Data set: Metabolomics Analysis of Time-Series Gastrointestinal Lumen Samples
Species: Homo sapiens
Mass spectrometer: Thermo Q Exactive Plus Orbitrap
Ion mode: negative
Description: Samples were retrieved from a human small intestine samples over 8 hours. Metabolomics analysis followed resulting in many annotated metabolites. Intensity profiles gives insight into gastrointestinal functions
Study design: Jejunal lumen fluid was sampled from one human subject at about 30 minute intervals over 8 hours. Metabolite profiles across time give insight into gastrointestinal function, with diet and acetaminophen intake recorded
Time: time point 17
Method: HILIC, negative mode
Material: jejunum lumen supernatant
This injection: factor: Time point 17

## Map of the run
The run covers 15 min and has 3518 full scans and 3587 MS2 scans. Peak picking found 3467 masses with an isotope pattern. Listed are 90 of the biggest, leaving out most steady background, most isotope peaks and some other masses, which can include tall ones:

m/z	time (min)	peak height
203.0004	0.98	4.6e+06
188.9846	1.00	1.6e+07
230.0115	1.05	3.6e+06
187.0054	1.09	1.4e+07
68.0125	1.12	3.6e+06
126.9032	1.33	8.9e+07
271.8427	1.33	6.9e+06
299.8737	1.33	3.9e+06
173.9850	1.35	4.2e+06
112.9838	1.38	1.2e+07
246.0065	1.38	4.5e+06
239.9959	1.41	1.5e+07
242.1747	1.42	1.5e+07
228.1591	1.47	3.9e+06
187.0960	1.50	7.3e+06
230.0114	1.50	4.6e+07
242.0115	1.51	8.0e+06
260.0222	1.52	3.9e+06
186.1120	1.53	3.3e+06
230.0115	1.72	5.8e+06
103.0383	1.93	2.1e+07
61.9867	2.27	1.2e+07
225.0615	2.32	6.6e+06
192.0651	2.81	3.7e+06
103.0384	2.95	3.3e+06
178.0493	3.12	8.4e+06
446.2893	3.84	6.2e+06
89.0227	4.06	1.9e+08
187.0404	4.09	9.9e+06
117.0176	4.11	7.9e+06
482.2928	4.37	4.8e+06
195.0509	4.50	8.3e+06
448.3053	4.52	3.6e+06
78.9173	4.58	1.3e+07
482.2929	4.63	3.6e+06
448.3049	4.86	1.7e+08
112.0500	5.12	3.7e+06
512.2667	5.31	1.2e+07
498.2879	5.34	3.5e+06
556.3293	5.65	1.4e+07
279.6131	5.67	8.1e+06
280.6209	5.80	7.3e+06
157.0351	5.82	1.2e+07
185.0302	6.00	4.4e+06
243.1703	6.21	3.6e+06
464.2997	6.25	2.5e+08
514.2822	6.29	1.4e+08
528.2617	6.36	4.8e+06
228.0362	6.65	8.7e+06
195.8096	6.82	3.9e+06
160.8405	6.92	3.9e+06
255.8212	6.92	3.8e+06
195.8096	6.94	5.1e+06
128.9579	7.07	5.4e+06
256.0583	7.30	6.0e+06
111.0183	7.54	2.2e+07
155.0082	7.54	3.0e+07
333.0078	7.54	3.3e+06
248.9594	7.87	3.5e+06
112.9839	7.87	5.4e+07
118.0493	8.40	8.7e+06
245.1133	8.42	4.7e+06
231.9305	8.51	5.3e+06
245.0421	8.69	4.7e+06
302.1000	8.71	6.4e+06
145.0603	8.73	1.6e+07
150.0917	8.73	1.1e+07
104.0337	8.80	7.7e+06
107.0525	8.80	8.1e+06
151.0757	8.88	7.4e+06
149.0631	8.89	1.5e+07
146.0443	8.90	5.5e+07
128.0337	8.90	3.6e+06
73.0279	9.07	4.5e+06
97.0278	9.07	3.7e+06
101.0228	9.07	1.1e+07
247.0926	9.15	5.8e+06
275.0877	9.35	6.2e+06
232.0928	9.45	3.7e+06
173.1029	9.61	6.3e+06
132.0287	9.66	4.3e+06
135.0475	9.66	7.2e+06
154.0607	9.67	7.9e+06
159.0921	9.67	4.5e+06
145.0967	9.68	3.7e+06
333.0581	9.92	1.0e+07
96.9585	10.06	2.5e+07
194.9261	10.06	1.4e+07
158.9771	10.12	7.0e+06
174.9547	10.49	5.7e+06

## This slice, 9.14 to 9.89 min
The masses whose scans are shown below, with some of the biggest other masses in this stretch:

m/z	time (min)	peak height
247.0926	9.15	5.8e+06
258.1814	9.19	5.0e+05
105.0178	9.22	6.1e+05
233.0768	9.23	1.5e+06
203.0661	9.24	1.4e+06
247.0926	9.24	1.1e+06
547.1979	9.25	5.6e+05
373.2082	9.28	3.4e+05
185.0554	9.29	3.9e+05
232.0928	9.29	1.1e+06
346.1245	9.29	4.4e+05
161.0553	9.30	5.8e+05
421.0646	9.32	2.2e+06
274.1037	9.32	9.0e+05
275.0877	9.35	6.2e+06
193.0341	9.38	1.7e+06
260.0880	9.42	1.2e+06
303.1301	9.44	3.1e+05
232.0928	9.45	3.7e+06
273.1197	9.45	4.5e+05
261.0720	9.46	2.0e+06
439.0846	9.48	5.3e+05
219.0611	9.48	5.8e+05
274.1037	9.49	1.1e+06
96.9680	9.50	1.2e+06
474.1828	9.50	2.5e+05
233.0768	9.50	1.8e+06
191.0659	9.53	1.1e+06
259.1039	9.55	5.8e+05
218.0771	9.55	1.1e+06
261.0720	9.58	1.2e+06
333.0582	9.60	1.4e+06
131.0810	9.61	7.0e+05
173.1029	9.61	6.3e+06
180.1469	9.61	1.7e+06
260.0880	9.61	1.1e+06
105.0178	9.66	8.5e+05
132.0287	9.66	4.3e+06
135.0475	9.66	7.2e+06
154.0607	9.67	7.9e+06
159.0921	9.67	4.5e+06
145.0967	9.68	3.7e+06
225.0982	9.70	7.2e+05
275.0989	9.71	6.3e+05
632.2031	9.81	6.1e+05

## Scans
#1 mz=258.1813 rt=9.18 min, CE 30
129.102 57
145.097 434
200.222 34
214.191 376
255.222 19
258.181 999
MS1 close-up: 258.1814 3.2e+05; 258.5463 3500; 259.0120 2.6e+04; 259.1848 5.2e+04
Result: C12H24N3O3-; most likely C12H25N3O3 as [M-H]-. No structure assigned. (p = 0.99). Likely class: Carboxylic acids and derivatives.
Assigned peaks:
  129.102 C6H13N2O-
  145.097 C6H13N2O2-
  214.191 C11H24N3O- (loss of CO2)
  258.181 C12H24N3O3- precursor
Possible structures for C12H25N3O3 [M-H]- (probability):
  isoleucyl-lysine, CCC(C)C(N)C(=O)NC(CCCCN)C(=O)O (0.19)
  leucyllysine, CC(C)CC(N)C(=O)NC(CCCCN)C(=O)O (0.12)
  2-amino-6-(6-aminohexanoylamino)hexanoic acid, NCCCCCC(=O)NCCCCC(N)C(=O)O (0.04)
  none of these (0.65)

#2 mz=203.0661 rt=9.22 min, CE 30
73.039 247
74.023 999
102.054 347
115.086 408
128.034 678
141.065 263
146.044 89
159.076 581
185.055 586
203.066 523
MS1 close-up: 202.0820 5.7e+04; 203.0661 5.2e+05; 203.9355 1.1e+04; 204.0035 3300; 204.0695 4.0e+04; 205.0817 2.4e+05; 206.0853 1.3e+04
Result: Composition C7H11N2O5-; not identified further. (p = 1.00). Likely class: Carboxylic acids and derivatives.
Assigned peaks:
  73.039 C2H5N2O-
  74.023 C2H4NO2-
  102.054 C4H8NO2-
  115.086 C5H11N2O- (loss of C2O4)
  128.034 C5H6NO3- (loss of C2H5NO2)
  141.065 C6H9N2O2- (loss of CH2O3)
  146.044 C5H8NO4- (loss of C2H3NO)
  159.076 C6H11N2O3- (loss of CO2)
  185.055 C7H9N2O4- (loss of H2O)
  203.066 C7H11N2O5- precursor

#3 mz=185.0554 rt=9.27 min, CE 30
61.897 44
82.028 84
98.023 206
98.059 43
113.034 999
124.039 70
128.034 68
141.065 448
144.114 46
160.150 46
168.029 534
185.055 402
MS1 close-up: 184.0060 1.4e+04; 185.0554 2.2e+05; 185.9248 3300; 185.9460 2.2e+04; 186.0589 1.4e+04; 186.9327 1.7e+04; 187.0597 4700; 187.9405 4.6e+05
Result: Ion formula probably C7H9N2O4-. (p = 0.82). Likely class: Carboxylic acids and derivatives. May be an in-source fragment.
Assigned peaks:
  82.028 C4H4NO-
  98.023 C4H4NO2- (loss of C3H5NO2)
  98.059 C5H8NO- (loss of C2HNO3)
  113.034 C4H5N2O2- (loss of C3H4O2)
  124.039 C6H6NO2- (loss of CH3NO2)
  128.034 C5H6NO3- (loss of C2H3NO)
  141.065 C6H9N2O2- (loss of CO2)
  168.029 C7H6NO4- (loss of NH3)
  185.055 C7H9N2O4- precursor

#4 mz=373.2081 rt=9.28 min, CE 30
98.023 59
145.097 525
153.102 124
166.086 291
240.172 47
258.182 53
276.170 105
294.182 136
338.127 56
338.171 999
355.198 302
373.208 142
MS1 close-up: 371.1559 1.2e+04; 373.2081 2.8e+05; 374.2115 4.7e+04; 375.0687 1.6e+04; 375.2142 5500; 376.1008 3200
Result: C16H29N4O6-; most likely C16H30N4O6 as [M-H]-. No structure assigned. (p = 0.99). Likely class: Polypeptides.
Assigned peaks:
  98.023 C4H4NO2-
  145.097 C6H13N2O2-
  153.102 C8H13N2O-
  166.086 C9H12NO2-
  276.170 C15H22N3O2-
  294.182 C15H24N3O3- (loss of CH5NO3)
  338.171 C16H24N3O5- (loss of H2O + NH3)
  355.198 C16H27N4O5- (loss of H2O)
  373.208 C16H29N4O6- precursor
Possible structures for C16H30N4O6 [M-H]- (probability):
  aspartylleucyllysine, CC(C)CC(NC(=O)C(N)CC(=O)O)C(=O)NC(CCCCN)C(=O)O (0.08)
  aspartylisoleucyllysine, CCC(C)C(NC(=O)C(N)CC(=O)O)C(=O)NC(CCCCN)C(=O)O (0.06)
  none of these (0.86)

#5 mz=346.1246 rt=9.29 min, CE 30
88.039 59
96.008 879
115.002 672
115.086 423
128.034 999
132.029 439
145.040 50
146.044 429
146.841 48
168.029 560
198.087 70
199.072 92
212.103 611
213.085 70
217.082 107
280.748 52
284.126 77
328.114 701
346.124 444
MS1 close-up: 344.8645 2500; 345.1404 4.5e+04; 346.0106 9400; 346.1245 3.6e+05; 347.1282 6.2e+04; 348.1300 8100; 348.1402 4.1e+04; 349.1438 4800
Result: Formula candidates: C13H20N3O8-, score 0.77. The first would be C13H21N3O8 as [M-H]-. Under C13H20N3O8-: assigned ions: 328.114 C13H18N3O7-, 217.082 C8H13N2O5-, 213.085 C9H13N2O4-, 212.103 C9H14N3O3-, 199.072 C8H11N2O4-, 168.029 C7H6NO4-, 146.044 C5H8NO4-, 145.040 C8H5N2O-, 132.029 C4H6NO4-, 128.034 C5H6NO3-, 115.086 C5H11N2O-, 115.002 C4H3O4-, 96.008 C4H2NO2-, 88.039 C3H6NO2-. Neutral losses: C5H7NO3 to 217.082.

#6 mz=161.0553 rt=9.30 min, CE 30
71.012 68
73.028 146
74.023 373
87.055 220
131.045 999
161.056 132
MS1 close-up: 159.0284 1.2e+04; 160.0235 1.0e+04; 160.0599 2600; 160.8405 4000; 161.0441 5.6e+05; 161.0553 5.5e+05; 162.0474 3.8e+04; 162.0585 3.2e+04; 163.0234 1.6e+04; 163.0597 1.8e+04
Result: Level 2: Serylglycine | C5H10N2O4 | [M-H]- | NC(CO)C(=O)NCC(=O)O. Compound class: Organic acids and derivatives / Carboxylic acids and derivatives.
Assigned peaks:
  74.023 C2H4NO2- glycinate
  87.055 C3H7N2O- (loss of C2H2O3)
  131.045 C4H7N2O3- (loss of CH2O)
  161.056 C5H9N2O4- precursor

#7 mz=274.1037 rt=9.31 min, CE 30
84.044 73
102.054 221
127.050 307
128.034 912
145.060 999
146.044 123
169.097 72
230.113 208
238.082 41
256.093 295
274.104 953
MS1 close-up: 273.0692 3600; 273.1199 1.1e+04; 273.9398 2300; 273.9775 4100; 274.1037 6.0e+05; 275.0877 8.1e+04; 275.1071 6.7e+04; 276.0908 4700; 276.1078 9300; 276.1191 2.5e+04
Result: Composition C10H16N3O6-; not identified further. (p = 1.00). Likely class: Carboxylic acids and derivatives.
Assigned peaks:
  84.044 C4H6NO-
  102.054 C4H8NO2-
  127.050 C5H7N2O2-
  128.034 C5H6NO3-
  145.060 C5H9N2O3-
  146.044 C5H8NO4-
  169.097 C8H13N2O2-
  230.113 C9H16N3O4- (loss of CO2)
  238.082 C10H12N3O4- (loss of 2 H2O)
  256.093 C10H14N3O5- (loss of H2O)
  274.104 C10H16N3O6- precursor

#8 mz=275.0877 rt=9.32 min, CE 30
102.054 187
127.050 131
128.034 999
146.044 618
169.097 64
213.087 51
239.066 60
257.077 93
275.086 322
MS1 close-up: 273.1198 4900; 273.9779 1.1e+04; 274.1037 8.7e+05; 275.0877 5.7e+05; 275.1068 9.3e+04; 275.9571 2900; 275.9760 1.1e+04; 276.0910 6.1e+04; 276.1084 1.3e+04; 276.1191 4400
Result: Composition C10H15N2O7-; not identified further. (p = 1.00). Likely class: Carboxylic acids and derivatives.
Assigned peaks:
  102.054 C4H8NO2-
  127.050 C5H7N2O2-
  128.034 C5H6NO3-
  146.044 C5H8NO4-
  169.097 C8H13N2O2-
  213.087 C9H13N2O4- (loss of CH2O3)
  239.066 C10H11N2O5- (loss of 2 H2O)
  257.077 C10H13N2O6- (loss of H2O)
  275.086 C10H15N2O7- precursor

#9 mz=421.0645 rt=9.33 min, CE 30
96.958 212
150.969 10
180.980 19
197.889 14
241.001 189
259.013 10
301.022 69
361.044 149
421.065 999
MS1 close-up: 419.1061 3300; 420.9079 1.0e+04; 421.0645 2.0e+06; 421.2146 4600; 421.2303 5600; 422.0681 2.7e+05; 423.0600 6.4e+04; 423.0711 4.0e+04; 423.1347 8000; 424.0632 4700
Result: Composition C12H21O14S-; not identified further. (p = 0.97).
Assigned peaks:
  96.958 HO4S-
  150.969 C3H3O5S-
  180.980 C4H5O6S-
  241.001 C6H9O8S-
  301.022 C8H13O10S-
  361.044 C10H17O12S- (loss of C2H4O2)
  421.065 C12H21O14S- precursor

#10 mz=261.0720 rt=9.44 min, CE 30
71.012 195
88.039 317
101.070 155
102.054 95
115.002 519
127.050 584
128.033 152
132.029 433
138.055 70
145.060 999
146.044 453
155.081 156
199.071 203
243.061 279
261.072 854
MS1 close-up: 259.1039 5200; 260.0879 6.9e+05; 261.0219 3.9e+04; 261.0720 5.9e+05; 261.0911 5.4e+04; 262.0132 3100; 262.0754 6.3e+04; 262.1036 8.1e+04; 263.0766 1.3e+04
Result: Tentatively NC(CCC(=O)O)C(=O)NC(CC(=O)O)C(=O)O or a related isomer (C9H14N2O7, [M-H]-). (p = 0.62). Likely class: Carboxylic acids and derivatives.
Assigned peaks:
  71.012 C3H3O2-
  88.039 C3H6NO2-
  101.070 C4H9N2O-
  102.054 C4H8NO2-
  115.002 C4H3O4-
  127.050 C5H7N2O2-
  128.033 C5H6NO3-
  132.029 C4H6NO4-
  138.055 C7H8NO2-
  145.060 C5H9N2O3-
  146.044 C5H8NO4-
  155.081 C7H11N2O2-
  199.071 C8H11N2O4- (loss of CH2O3)
  243.061 C9H11N2O6- (loss of H2O)
  261.072 C9H13N2O7- precursor

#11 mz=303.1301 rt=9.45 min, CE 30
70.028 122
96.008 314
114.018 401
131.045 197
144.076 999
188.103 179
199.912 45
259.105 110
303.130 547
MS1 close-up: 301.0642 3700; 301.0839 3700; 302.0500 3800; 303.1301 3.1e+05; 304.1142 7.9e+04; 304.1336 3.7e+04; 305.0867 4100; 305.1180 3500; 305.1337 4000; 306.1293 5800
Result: C11H19N4O6-; most likely C11H20N4O6 as [M-H]-. No structure assigned. (p = 0.99).
Assigned peaks:
  70.028 C3H4NO-
  96.008 C4H2NO2-
  114.018 C4H4NO3-
  131.045 C4H7N2O3-
  144.076 C5H10N3O2-
  303.130 C11H19N4O6- precursor
Possible structures for C11H20N4O6 [M-H]- (probability):
  Thr-Ala-Asn, CC(NC(=O)C(N)C(C)O)C(=O)NC(CC(N)=O)C(=O)O (0.17)
  Ala-Thr-Asn, CC(N)C(=O)NC(C(=O)NC(CC(N)=O)C(=O)O)C(C)O (0.08)
  none of these (0.75)

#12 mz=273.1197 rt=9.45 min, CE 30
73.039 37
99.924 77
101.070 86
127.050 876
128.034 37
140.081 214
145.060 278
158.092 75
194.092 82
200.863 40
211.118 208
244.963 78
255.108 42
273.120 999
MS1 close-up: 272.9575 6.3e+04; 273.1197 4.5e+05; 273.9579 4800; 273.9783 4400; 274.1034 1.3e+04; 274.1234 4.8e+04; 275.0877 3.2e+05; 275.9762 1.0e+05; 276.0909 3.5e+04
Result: Composition C10H17N4O5-; not identified further. (p = 1.00). Likely class: Carboxylic acids and derivatives.
Assigned peaks:
  73.039 C2H5N2O-
  101.070 C4H9N2O-
  127.050 C5H7N2O2-
  128.034 C5H6NO3-
  140.081 C6H10N3O-
  145.060 C5H9N2O3-
  158.092 C6H12N3O2-
  194.092 C9H12N3O2- (loss of CH5NO3)
  211.118 C9H15N4O2- (loss of CH2O3)
  255.108 C10H15N4O4- (loss of H2O)
  273.120 C10H17N4O5- precursor

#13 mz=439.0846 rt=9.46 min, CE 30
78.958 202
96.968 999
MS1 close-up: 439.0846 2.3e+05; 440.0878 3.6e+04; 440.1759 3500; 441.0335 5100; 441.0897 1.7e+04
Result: Ion formula probably C12H24O15P-. (p = 0.67).
Assigned peaks:
  78.958 O3P-
  96.968 H2O4P-

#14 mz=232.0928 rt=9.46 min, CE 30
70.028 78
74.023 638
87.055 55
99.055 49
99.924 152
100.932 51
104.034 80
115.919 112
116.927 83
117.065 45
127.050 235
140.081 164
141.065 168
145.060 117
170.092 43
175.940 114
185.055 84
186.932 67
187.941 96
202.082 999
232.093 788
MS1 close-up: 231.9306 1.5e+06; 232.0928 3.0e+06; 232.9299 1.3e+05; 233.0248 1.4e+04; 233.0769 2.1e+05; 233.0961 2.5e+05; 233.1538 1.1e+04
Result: C8H14N3O5-; most likely C8H15N3O5 as [M-H]-. No structure assigned. (p = 0.99). Likely class: Carboxylic acids and derivatives.
Assigned peaks:
  70.028 C3H4NO-
  74.023 C2H4NO2-
  87.055 C3H7N2O-
  99.055 C4H7N2O-
  104.034 C3H6NO3-
  117.065 C4H9N2O2-
  127.050 C5H7N2O2-
  140.081 C6H10N3O- (loss of C2H4O4)
  141.065 C6H9N2O2- (loss of C2H5NO3)
  145.060 C5H9N2O3- (loss of C3H5NO2)
  170.092 C7H12N3O2- (loss of CH2O3)
  185.055 C7H9N2O4- (loss of CH5NO)
  202.082 C7H12N3O4- (loss of CH2O)
  232.093 C8H14N3O5- precursor
Possible structures for C8H15N3O5 [M-H]- (probability):
  Glutaminyl-serine, NC(=O)CCC(N)C(=O)NC(CO)C(=O)O (0.28)
  none of these (0.72)

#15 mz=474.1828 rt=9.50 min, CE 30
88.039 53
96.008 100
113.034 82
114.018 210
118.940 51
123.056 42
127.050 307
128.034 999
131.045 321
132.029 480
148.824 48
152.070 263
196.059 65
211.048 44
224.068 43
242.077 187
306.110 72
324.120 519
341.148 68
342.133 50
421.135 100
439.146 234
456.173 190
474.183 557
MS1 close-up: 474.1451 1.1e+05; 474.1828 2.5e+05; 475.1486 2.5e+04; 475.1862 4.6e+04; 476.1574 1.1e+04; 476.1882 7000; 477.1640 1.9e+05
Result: Fragments with one fitting formula: 128.034 C5H6NO3-, 114.018 C4H4NO3-, 88.039 C3H6NO2-.

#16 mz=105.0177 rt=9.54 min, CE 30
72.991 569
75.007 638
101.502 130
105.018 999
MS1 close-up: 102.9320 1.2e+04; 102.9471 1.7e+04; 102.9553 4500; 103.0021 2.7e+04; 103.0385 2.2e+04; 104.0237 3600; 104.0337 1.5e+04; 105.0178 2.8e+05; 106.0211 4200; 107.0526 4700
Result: Ion formula probably C3H5O4-. (p = 0.85).
Assigned peaks:
  72.991 C2HO3- (loss of CH4O)
  75.007 C2H3O3- (loss of CH2O)
  105.018 C3H5O4- precursor

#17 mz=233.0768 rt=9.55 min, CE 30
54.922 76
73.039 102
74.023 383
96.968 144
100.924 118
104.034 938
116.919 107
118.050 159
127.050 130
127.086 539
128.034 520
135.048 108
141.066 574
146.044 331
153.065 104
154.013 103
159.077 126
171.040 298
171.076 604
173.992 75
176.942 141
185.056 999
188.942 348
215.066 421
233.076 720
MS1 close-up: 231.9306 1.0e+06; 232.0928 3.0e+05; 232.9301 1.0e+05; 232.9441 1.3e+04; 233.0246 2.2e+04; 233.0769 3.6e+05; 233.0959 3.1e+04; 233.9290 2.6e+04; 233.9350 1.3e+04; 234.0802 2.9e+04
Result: Tentatively H-glu-ser-oh, NC(CCC(=O)O)C(=O)NC(CO)C(=O)O or a related isomer (C8H14N2O6, [M-H]-). (p = 0.52). Likely class: Carboxylic acids and derivatives.
Assigned peaks:
  73.039 C2H5N2O-
  74.023 C2H4NO2-
  104.034 C3H6NO3-
  118.050 C4H8NO3-
  127.050 C5H7N2O2-
  127.086 C6H11N2O-
  128.034 C5H6NO3-
  141.066 C6H9N2O2- (loss of C2H4O4)
  146.044 C5H8NO4- (loss of C3H5NO2)
  153.065 C7H9N2O2- (loss of CH4O4)
  154.013 C6H4NO4-
  159.077 C6H11N2O3- (loss of C2H2O3)
  171.040 C6H7N2O4- (loss of C2H6O2)
  171.076 C7H11N2O3- (loss of CH2O3)
  185.056 C7H9N2O4- (loss of CH4O2)
  215.066 C8H11N2O5- (loss of H2O)
  233.076 C8H13N2O6- precursor

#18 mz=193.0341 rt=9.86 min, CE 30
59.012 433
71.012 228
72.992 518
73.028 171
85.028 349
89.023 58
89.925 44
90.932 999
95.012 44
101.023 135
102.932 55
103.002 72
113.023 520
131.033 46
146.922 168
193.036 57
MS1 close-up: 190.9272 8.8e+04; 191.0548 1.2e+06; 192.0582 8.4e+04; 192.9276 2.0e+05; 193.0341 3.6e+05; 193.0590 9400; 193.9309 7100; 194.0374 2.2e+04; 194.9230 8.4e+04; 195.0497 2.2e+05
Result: Composition C6H9O7-; not identified further. (p = 1.00). Likely class: Organooxygen compounds.
Assigned peaks:
  59.012 C2H3O2-
  71.012 C3H3O2-
  72.992 C2HO3-
  73.028 C3H5O2-
  85.028 C4H5O2-
  89.023 C3H5O3-
  95.012 C5H3O2-
  101.023 C4H5O3- (loss of C2H4O4)
  103.002 C3H3O4- (loss of C3H6O3)
  113.023 C5H5O3- (loss of CH4O4)
  131.033 C5H7O4- (loss of CH2O3)

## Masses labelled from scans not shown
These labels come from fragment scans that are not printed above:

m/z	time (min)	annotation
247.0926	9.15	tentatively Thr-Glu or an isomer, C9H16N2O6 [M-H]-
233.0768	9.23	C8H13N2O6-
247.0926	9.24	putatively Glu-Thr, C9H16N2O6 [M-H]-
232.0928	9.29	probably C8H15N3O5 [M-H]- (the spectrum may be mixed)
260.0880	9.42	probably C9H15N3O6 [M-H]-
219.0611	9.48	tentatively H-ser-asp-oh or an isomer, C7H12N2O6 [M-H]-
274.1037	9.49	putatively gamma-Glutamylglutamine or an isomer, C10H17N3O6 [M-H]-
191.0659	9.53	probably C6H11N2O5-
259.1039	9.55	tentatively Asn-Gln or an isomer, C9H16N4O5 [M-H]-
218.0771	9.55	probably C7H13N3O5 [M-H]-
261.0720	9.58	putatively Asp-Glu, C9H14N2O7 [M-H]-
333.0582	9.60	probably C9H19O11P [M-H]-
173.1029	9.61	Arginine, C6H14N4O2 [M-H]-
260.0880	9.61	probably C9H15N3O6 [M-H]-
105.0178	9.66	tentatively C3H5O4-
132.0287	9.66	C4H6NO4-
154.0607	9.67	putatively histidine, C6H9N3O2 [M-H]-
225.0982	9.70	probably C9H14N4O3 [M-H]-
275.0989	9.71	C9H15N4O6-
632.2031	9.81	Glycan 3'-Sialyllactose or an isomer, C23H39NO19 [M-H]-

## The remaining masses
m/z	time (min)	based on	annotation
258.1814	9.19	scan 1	probably C12H25N3O3 [M-H]-
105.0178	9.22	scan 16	tentatively C3H5O4-
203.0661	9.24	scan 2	C7H11N2O5-
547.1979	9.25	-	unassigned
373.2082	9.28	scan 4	probably C16H30N4O6 [M-H]-
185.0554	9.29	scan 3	tentatively C7H9N2O4-
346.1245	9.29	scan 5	unassigned
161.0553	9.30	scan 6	putatively Serylglycine, C5H10N2O4 [M-H]-
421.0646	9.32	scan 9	C12H21O14S-
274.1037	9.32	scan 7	C10H16N3O6-
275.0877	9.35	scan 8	C10H15N2O7-
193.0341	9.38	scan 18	C6H9O7-
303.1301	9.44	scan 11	probably C11H20N4O6 [M-H]-
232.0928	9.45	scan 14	probably C8H15N3O5 [M-H]-
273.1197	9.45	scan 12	C10H17N4O5-
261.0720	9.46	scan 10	tentatively NC(CCC(=O)O)C(=O)NC(CC(=O)O)C(=O)O or an isomer, C9H14N2O7 [M-H]-
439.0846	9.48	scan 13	tentatively C12H24O15P-
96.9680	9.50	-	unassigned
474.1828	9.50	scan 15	unassigned
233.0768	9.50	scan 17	tentatively H-glu-ser-oh or an isomer, C8H14N2O6 [M-H]-
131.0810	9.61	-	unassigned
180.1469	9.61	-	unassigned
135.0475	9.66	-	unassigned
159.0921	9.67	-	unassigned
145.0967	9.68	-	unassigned